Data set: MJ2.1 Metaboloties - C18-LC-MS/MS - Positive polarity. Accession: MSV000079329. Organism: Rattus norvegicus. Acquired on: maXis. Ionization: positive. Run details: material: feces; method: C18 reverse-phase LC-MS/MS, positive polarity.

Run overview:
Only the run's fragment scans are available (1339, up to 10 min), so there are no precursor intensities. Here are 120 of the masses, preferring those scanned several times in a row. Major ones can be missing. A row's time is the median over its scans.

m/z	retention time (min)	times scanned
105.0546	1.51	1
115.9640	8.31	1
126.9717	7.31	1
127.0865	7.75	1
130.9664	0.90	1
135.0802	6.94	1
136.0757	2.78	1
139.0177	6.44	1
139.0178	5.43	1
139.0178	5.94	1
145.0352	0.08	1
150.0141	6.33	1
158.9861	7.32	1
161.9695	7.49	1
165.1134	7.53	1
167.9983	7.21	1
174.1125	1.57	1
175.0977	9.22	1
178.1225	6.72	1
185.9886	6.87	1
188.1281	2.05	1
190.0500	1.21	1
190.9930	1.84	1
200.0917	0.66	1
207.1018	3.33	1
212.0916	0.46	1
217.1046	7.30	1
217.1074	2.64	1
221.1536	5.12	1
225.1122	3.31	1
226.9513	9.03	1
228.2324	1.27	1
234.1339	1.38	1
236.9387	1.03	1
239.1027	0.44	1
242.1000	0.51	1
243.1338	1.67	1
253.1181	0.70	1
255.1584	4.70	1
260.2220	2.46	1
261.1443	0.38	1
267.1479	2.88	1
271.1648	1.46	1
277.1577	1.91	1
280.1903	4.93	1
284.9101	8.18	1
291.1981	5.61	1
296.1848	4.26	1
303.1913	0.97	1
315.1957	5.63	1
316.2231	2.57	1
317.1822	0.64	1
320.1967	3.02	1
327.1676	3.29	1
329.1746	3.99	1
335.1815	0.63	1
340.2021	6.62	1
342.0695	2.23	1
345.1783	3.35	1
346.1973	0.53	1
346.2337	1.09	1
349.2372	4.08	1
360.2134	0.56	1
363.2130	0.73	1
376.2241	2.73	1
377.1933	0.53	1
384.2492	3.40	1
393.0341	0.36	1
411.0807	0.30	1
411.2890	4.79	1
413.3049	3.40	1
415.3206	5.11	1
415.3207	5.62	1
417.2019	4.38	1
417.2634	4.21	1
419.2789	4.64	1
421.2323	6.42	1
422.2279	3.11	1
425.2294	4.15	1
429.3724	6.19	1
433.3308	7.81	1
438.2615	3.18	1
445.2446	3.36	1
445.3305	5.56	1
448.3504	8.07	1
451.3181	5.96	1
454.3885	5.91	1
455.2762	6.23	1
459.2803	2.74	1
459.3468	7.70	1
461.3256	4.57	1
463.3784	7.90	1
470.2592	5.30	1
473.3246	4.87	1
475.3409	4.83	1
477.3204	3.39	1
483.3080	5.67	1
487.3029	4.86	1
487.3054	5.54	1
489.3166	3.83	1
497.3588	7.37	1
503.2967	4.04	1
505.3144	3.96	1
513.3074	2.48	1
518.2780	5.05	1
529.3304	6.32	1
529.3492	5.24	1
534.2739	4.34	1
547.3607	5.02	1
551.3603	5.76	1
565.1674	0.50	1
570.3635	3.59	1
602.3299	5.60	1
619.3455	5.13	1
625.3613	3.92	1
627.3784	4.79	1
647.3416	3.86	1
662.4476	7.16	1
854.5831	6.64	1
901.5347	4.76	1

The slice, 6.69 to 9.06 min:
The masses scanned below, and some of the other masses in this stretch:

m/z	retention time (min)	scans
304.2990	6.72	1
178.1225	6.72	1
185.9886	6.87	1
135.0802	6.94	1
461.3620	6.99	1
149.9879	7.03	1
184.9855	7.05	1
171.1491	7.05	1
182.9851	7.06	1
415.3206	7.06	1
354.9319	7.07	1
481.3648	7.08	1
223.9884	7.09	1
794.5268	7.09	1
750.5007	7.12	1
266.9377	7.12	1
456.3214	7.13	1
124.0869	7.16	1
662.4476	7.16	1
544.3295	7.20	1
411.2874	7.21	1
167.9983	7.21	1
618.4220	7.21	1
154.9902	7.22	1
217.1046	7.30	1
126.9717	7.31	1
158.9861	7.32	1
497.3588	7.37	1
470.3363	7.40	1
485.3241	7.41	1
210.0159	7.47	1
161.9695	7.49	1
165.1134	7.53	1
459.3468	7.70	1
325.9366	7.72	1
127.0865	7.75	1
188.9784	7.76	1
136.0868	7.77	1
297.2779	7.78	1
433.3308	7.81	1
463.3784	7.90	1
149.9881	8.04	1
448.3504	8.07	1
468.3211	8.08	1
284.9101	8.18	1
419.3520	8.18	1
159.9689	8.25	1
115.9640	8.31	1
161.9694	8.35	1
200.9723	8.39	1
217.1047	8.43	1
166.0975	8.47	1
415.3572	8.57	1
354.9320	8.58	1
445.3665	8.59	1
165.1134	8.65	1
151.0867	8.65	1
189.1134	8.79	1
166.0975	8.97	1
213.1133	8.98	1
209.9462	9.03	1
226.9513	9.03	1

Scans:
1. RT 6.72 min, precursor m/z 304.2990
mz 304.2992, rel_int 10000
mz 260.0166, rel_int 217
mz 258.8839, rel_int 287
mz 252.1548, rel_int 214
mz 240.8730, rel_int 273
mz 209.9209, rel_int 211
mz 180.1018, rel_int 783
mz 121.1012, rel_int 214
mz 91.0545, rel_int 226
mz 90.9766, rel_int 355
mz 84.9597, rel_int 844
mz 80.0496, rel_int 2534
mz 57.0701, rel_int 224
Assigned ions: 121.1012 C9H13+, 91.0545 C7H7+, 80.0496 C5H6N+, 57.0701 C4H9+. [M]+ of C21H38N: Cetylpyridinium, CCCCCCCCCCCCCCCC[n+]1ccccc1, or an isomer much like it.

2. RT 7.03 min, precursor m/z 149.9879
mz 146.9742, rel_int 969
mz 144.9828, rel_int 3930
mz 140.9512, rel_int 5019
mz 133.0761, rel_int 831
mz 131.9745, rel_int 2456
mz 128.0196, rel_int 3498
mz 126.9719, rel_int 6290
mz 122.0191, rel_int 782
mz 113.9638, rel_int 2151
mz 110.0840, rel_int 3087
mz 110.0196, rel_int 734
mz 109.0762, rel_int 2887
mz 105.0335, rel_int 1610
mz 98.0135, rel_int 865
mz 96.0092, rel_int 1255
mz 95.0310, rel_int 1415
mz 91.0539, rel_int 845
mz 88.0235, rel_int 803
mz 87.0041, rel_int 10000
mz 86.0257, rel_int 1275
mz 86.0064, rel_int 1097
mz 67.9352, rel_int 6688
Reads as inorganic or metal-containing ion. This scan alone may not settle the call. Estimated probability 0.78.

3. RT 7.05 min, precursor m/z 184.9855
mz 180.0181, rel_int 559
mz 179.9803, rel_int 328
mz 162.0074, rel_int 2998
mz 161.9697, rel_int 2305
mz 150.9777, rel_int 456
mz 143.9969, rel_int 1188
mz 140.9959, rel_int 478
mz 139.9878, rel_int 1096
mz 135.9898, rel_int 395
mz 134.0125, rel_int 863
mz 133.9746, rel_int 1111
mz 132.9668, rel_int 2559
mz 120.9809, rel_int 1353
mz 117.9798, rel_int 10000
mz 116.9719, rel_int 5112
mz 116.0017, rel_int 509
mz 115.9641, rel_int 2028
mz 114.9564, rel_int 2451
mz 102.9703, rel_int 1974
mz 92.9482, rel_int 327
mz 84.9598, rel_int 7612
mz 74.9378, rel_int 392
Reads as inorganic or metal-containing ion. Estimated probability 0.80.

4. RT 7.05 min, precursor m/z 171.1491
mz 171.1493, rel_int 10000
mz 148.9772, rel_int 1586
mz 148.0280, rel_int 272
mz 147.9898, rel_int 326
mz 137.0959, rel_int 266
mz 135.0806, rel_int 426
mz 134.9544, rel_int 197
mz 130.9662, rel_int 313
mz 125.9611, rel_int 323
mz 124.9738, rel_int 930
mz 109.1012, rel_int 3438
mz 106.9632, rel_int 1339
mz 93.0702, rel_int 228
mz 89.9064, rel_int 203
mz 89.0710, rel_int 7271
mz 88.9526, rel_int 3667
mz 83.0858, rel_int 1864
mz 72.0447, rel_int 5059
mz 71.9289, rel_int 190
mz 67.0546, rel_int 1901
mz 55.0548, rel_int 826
C9H19N2O+; most likely C9H18N2O as [M+H]+. No structure assigned. Estimated probability 0.82.
Structure candidates for C9H18N2O [M+H]+, most likely first: 13% 3-Cyclohexyl-1,1-dimethylurea, CN(C)C(=O)NC1CCCCC1; 87% none of these

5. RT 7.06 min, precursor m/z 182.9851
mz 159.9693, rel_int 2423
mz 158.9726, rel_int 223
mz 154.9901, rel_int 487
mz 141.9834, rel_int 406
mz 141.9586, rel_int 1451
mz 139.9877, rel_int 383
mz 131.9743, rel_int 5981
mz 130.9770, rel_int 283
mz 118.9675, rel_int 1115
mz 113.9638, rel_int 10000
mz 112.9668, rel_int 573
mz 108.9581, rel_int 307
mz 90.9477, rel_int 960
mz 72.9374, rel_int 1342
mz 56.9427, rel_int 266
Reads as inorganic or metal-containing ion. Estimated probability 0.80.

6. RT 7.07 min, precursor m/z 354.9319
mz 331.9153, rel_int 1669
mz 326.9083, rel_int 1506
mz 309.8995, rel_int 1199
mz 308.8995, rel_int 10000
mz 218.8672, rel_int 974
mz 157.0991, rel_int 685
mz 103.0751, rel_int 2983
Reads as inorganic or metal-containing ion. Estimated probability 0.80.

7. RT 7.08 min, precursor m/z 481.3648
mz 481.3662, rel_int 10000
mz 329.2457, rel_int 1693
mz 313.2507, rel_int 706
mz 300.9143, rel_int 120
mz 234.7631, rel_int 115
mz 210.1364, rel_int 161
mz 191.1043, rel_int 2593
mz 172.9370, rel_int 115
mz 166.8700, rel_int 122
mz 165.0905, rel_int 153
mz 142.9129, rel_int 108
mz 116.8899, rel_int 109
Peaks explained: 329.2457 C20H34NaO2+, 313.2507 C20H34NaO+, 191.1043 C10H16NaO2+, 165.0905 C10H13O2+. C30H50NaO3+; most likely C30H50O3 as [M+Na]+. No structure assigned. Estimated probability 0.70.

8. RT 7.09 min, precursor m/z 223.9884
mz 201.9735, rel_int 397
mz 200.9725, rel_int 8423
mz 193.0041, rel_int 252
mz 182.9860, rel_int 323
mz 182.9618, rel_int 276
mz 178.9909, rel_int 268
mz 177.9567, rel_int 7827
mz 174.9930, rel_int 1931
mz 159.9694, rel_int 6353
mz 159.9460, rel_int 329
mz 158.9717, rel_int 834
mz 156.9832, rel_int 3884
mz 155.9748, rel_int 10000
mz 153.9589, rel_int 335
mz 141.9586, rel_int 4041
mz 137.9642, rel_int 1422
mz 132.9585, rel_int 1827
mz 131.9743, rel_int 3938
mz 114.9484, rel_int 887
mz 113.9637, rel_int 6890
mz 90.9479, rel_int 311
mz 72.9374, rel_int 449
Reads as inorganic or metal-containing ion. Estimated probability 0.80.

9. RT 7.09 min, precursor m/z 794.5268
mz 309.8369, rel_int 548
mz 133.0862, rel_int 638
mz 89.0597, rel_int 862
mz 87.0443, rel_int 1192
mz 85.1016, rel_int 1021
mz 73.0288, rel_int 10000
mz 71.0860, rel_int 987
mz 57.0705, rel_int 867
C40H76NO14+; most likely C40H72O14 as [M+NH4]+. No structure assigned. Estimated probability 0.81.
Structure candidates for C40H72O14 [M+NH4]+, most likely first: 12% CCCCCCCCCc1ccc(OCCOCCOCCOCCOCCOCCOCCOCCOCCOCCOCCOCC(=O)OC)cc1; 10% CCCCCCCCCc1ccc(OCCOCCOCCOCCOCCOCCOCCOCCOCCOCCOCCOCCC(=O)O)cc1; 6% CCCCCCCCCc1ccc(OCCOCCOCCOCCOCCOCCOCCOCCOCCOCCOCCOCCOC=O)cc1 (in silico); 72% none of these

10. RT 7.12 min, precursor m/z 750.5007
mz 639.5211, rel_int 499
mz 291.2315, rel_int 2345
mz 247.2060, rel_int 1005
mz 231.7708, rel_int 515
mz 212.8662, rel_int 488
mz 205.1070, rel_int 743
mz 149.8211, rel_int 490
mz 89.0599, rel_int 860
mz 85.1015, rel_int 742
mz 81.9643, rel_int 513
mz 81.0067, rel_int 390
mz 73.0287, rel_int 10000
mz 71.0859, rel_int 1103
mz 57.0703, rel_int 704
Assigned ions: 291.2315 C19H31O2+, 247.2060 C17H27O+, 73.0287 C3H5O2+, 71.0859 C5H11+. C38H72NO13+; most likely C38H68O13 as [M+NH4]+. No structure assigned. Estimated probability 0.83. Class: Phenol ethers.
Structure candidates for C38H68O13 [M+NH4]+, most likely first: 13% CCCCCCCCCc1ccc(OCCOCCOCCOCCOCCOCCOCCOCCOCCOCCOCCC(=O)O)cc1; 10% CCCCCCCCCc1ccc(OCCOCCOCCOCCOCCOCCOCCOCCOCCOCCOCC(=O)OC)cc1; 10% CCCCCCCCCc1ccc(OCCOCCOCCOCCOCCOCCOCCOCCOCCOCCOCCOC=O)cc1 (in silico); 67% none of these

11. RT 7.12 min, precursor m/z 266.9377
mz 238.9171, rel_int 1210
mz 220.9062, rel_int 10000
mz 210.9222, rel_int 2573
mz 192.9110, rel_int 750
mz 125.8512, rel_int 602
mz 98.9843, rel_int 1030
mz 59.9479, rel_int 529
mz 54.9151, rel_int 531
Reads as inorganic or metal-containing ion. Estimated probability 0.80.

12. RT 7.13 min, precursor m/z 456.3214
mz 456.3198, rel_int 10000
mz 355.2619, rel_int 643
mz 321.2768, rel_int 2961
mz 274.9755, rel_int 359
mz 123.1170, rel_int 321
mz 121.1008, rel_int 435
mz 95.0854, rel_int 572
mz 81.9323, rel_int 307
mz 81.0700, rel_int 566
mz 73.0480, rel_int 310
Fragment formulas: 121.1008 C9H13+, 95.0854 C7H11+, 81.0700 C6H9+. Ion formula probably C27H42N3O3+. Estimated probability 0.71.
Structure candidates for C27H41N3O3 [M+H]+, most likely first: 9% CCOC(=O)c1cnn(CC(=O)C2CCC3C4CCC5CC(C)CCC5(C)C4CCC23C)n1; 5% CC(=O)Nc1cnn(CC(=O)C2CCC3C4CCC5CC(C)(O)CCC5(C)C4CCC23C)c1; 3% CCOC(=O)c1cn(CC(=O)C2CCC3C4CCC5CC(C)CCC5(C)C4CCC23C)nn1; 83% none of these

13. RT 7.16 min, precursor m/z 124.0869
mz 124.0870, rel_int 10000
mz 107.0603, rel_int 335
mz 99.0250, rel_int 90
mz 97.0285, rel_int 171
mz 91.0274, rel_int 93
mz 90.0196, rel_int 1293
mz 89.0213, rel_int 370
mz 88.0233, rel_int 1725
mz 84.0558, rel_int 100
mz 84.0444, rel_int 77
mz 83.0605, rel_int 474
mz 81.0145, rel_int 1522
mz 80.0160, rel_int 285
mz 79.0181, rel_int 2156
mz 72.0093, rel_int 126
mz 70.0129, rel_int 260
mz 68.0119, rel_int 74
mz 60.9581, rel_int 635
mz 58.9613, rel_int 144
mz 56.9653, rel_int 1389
Precursor loses NH3 to 107.0603. Ion formula probably C6H10N3+.

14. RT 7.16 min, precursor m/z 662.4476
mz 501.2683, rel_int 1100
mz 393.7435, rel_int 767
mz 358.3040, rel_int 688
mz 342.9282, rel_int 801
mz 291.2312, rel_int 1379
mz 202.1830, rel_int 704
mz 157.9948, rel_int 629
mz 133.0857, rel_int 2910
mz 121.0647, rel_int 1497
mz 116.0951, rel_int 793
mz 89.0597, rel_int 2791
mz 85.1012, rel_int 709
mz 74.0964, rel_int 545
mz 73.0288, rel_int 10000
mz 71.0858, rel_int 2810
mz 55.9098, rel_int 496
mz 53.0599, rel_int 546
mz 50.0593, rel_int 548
C34H64NO11+; most likely C34H60O11 as [M+NH4]+. No structure assigned. Estimated probability 0.87. Class: Benzene and substituted derivatives.
Structure candidates for C34H60O11 [M+NH4]+, most likely first: 14% CCCCCCCCCc1ccc(OCCOCCOCCOCCOCCOCCOCCOCCOCCOC=O)cc1 (in silico); 13% CCCCCCCCCc1ccc(OCCOCCOCCOCCOCCOCCOCCOCCOCCC(=O)O)cc1; 5% CCCCCCCCCc1ccc(OCCOCCOCCOCCOCCOCCOCCOCCOCC(=O)OC)cc1; 68% none of these

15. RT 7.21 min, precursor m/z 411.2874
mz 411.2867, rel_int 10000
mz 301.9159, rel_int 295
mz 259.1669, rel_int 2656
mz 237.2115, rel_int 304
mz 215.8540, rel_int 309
Ion formula probably C25H40NaO3+. Estimated probability 0.75.

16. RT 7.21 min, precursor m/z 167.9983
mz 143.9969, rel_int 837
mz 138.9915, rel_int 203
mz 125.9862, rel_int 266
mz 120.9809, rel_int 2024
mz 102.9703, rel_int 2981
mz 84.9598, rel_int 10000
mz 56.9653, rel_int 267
Reads as inorganic or metal-containing ion. Estimated probability 0.80.

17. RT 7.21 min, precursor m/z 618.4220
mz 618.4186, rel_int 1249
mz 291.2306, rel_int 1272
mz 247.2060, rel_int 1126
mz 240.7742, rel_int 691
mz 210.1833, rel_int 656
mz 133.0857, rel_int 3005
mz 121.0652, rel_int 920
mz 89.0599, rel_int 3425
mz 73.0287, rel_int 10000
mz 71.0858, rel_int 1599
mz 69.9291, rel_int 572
Fragment formulas: 247.2060 C17H27O+, 133.0857 C6H13O3+, 121.0652 C8H9O+, 89.0599 C4H9O2+, 73.0287 C3H5O2+, 71.0858 C5H11+. C32H60NO10+; most likely C32H56O10 as [M+NH4]+. No structure assigned. Estimated probability 0.86.
Structure candidates for C32H56O10 [M+NH4]+, most likely first: 16% CCCCCCCCCc1ccc(OCCOCCOCCOCCOCCOCCOCCOCCOC=O)cc1 (in silico); 12% CCCCCCCCCc1ccc(OCCOCCOCCOCCOCCOCCOCCOCCC(=O)O)cc1; 5% CCCCCCCCCc1ccc(OCCOCCOCCOCCOCCOCCOCCOCC(=O)OC)cc1; 67% none of these

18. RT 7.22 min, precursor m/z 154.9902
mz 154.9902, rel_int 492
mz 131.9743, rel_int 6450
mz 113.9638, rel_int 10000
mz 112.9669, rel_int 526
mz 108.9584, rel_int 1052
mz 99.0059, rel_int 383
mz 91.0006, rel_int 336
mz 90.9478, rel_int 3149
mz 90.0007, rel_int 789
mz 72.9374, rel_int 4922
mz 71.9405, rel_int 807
Reads as inorganic or metal-containing ion. Estimated probability 0.80.

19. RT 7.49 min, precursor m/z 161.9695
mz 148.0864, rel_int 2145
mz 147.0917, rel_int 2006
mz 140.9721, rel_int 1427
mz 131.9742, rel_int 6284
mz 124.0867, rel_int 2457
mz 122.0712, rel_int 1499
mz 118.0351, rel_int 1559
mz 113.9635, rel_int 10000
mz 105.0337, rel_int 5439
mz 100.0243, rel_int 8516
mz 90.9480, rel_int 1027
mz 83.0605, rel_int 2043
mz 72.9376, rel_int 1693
Unassigned.

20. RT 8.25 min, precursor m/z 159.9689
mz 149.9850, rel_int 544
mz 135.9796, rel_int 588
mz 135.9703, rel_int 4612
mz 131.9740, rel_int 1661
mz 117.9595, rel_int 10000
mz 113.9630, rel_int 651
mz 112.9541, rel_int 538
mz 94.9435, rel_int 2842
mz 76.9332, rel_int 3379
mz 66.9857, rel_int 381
Reads as inorganic or metal-containing ion. Estimated probability 0.80.

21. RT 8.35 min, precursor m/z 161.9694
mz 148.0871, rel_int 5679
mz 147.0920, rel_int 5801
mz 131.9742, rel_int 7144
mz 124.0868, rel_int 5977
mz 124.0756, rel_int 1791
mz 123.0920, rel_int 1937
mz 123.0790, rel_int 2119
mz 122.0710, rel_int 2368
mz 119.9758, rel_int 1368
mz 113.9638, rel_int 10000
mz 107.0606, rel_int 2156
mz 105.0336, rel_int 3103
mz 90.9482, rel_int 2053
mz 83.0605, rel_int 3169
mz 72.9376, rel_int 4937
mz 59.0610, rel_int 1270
No annotation.

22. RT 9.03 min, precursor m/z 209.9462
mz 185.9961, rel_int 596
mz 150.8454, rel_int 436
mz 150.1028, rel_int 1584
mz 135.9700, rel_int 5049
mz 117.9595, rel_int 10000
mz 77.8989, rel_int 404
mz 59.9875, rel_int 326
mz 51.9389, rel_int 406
Reads as inorganic or metal-containing ion. This scan alone may not settle the call. Estimated probability 0.78.

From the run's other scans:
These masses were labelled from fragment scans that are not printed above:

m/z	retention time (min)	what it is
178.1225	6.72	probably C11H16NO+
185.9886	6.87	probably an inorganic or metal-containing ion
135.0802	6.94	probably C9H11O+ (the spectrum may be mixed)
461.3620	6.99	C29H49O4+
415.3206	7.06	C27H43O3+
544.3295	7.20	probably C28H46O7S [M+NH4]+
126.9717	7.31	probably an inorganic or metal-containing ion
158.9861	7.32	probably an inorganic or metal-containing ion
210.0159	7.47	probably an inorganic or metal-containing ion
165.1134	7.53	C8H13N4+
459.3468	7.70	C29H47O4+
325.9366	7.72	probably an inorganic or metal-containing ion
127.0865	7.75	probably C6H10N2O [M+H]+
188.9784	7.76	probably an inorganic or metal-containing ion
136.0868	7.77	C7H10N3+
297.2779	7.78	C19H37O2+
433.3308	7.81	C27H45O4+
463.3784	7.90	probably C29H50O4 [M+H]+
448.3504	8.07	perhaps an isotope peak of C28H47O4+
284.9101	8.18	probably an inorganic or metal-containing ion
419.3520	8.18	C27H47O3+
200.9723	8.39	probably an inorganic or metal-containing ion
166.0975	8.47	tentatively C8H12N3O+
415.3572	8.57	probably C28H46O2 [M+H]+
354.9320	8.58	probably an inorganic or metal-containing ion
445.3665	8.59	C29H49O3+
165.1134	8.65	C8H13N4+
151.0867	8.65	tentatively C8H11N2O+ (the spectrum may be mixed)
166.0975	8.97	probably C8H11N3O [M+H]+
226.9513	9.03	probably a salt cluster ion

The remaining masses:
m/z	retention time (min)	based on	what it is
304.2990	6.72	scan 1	likely Cetylpyridinium or an isomer, C21H38N [M]+, usually a lab contaminant
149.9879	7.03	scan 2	probably an inorganic or metal-containing ion
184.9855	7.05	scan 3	probably an inorganic or metal-containing ion
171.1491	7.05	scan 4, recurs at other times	probably C9H18N2O [M+H]+ (perhaps background, or a peak's tail)
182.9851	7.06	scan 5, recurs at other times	probably an inorganic or metal-containing ion (perhaps background, or a peak's tail)
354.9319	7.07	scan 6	probably an inorganic or metal-containing ion
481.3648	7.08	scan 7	probably C30H50O3 [M+Na]+
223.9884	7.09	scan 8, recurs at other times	probably an inorganic or metal-containing ion (perhaps background, or a peak's tail)
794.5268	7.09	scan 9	probably C40H72O14 [M+NH4]+
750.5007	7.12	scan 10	probably C38H68O13 [M+NH4]+
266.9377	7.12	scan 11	probably an inorganic or metal-containing ion
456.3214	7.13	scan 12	tentatively C27H42N3O3+
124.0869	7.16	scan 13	tentatively C6H10N3+
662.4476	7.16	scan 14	probably C34H60O11 [M+NH4]+
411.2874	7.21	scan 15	tentatively C25H40NaO3+
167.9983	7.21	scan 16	probably an inorganic or metal-containing ion
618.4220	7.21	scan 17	probably C32H56O10 [M+NH4]+
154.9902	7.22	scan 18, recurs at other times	probably an inorganic or metal-containing ion (perhaps background, or a peak's tail)
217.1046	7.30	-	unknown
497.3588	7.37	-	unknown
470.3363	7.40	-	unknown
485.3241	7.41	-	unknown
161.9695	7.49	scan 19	unknown
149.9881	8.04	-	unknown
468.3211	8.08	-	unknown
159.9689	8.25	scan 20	probably an inorganic or metal-containing ion
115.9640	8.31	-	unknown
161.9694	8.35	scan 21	unknown
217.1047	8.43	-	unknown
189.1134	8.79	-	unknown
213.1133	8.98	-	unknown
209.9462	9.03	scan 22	probably an inorganic or metal-containing ion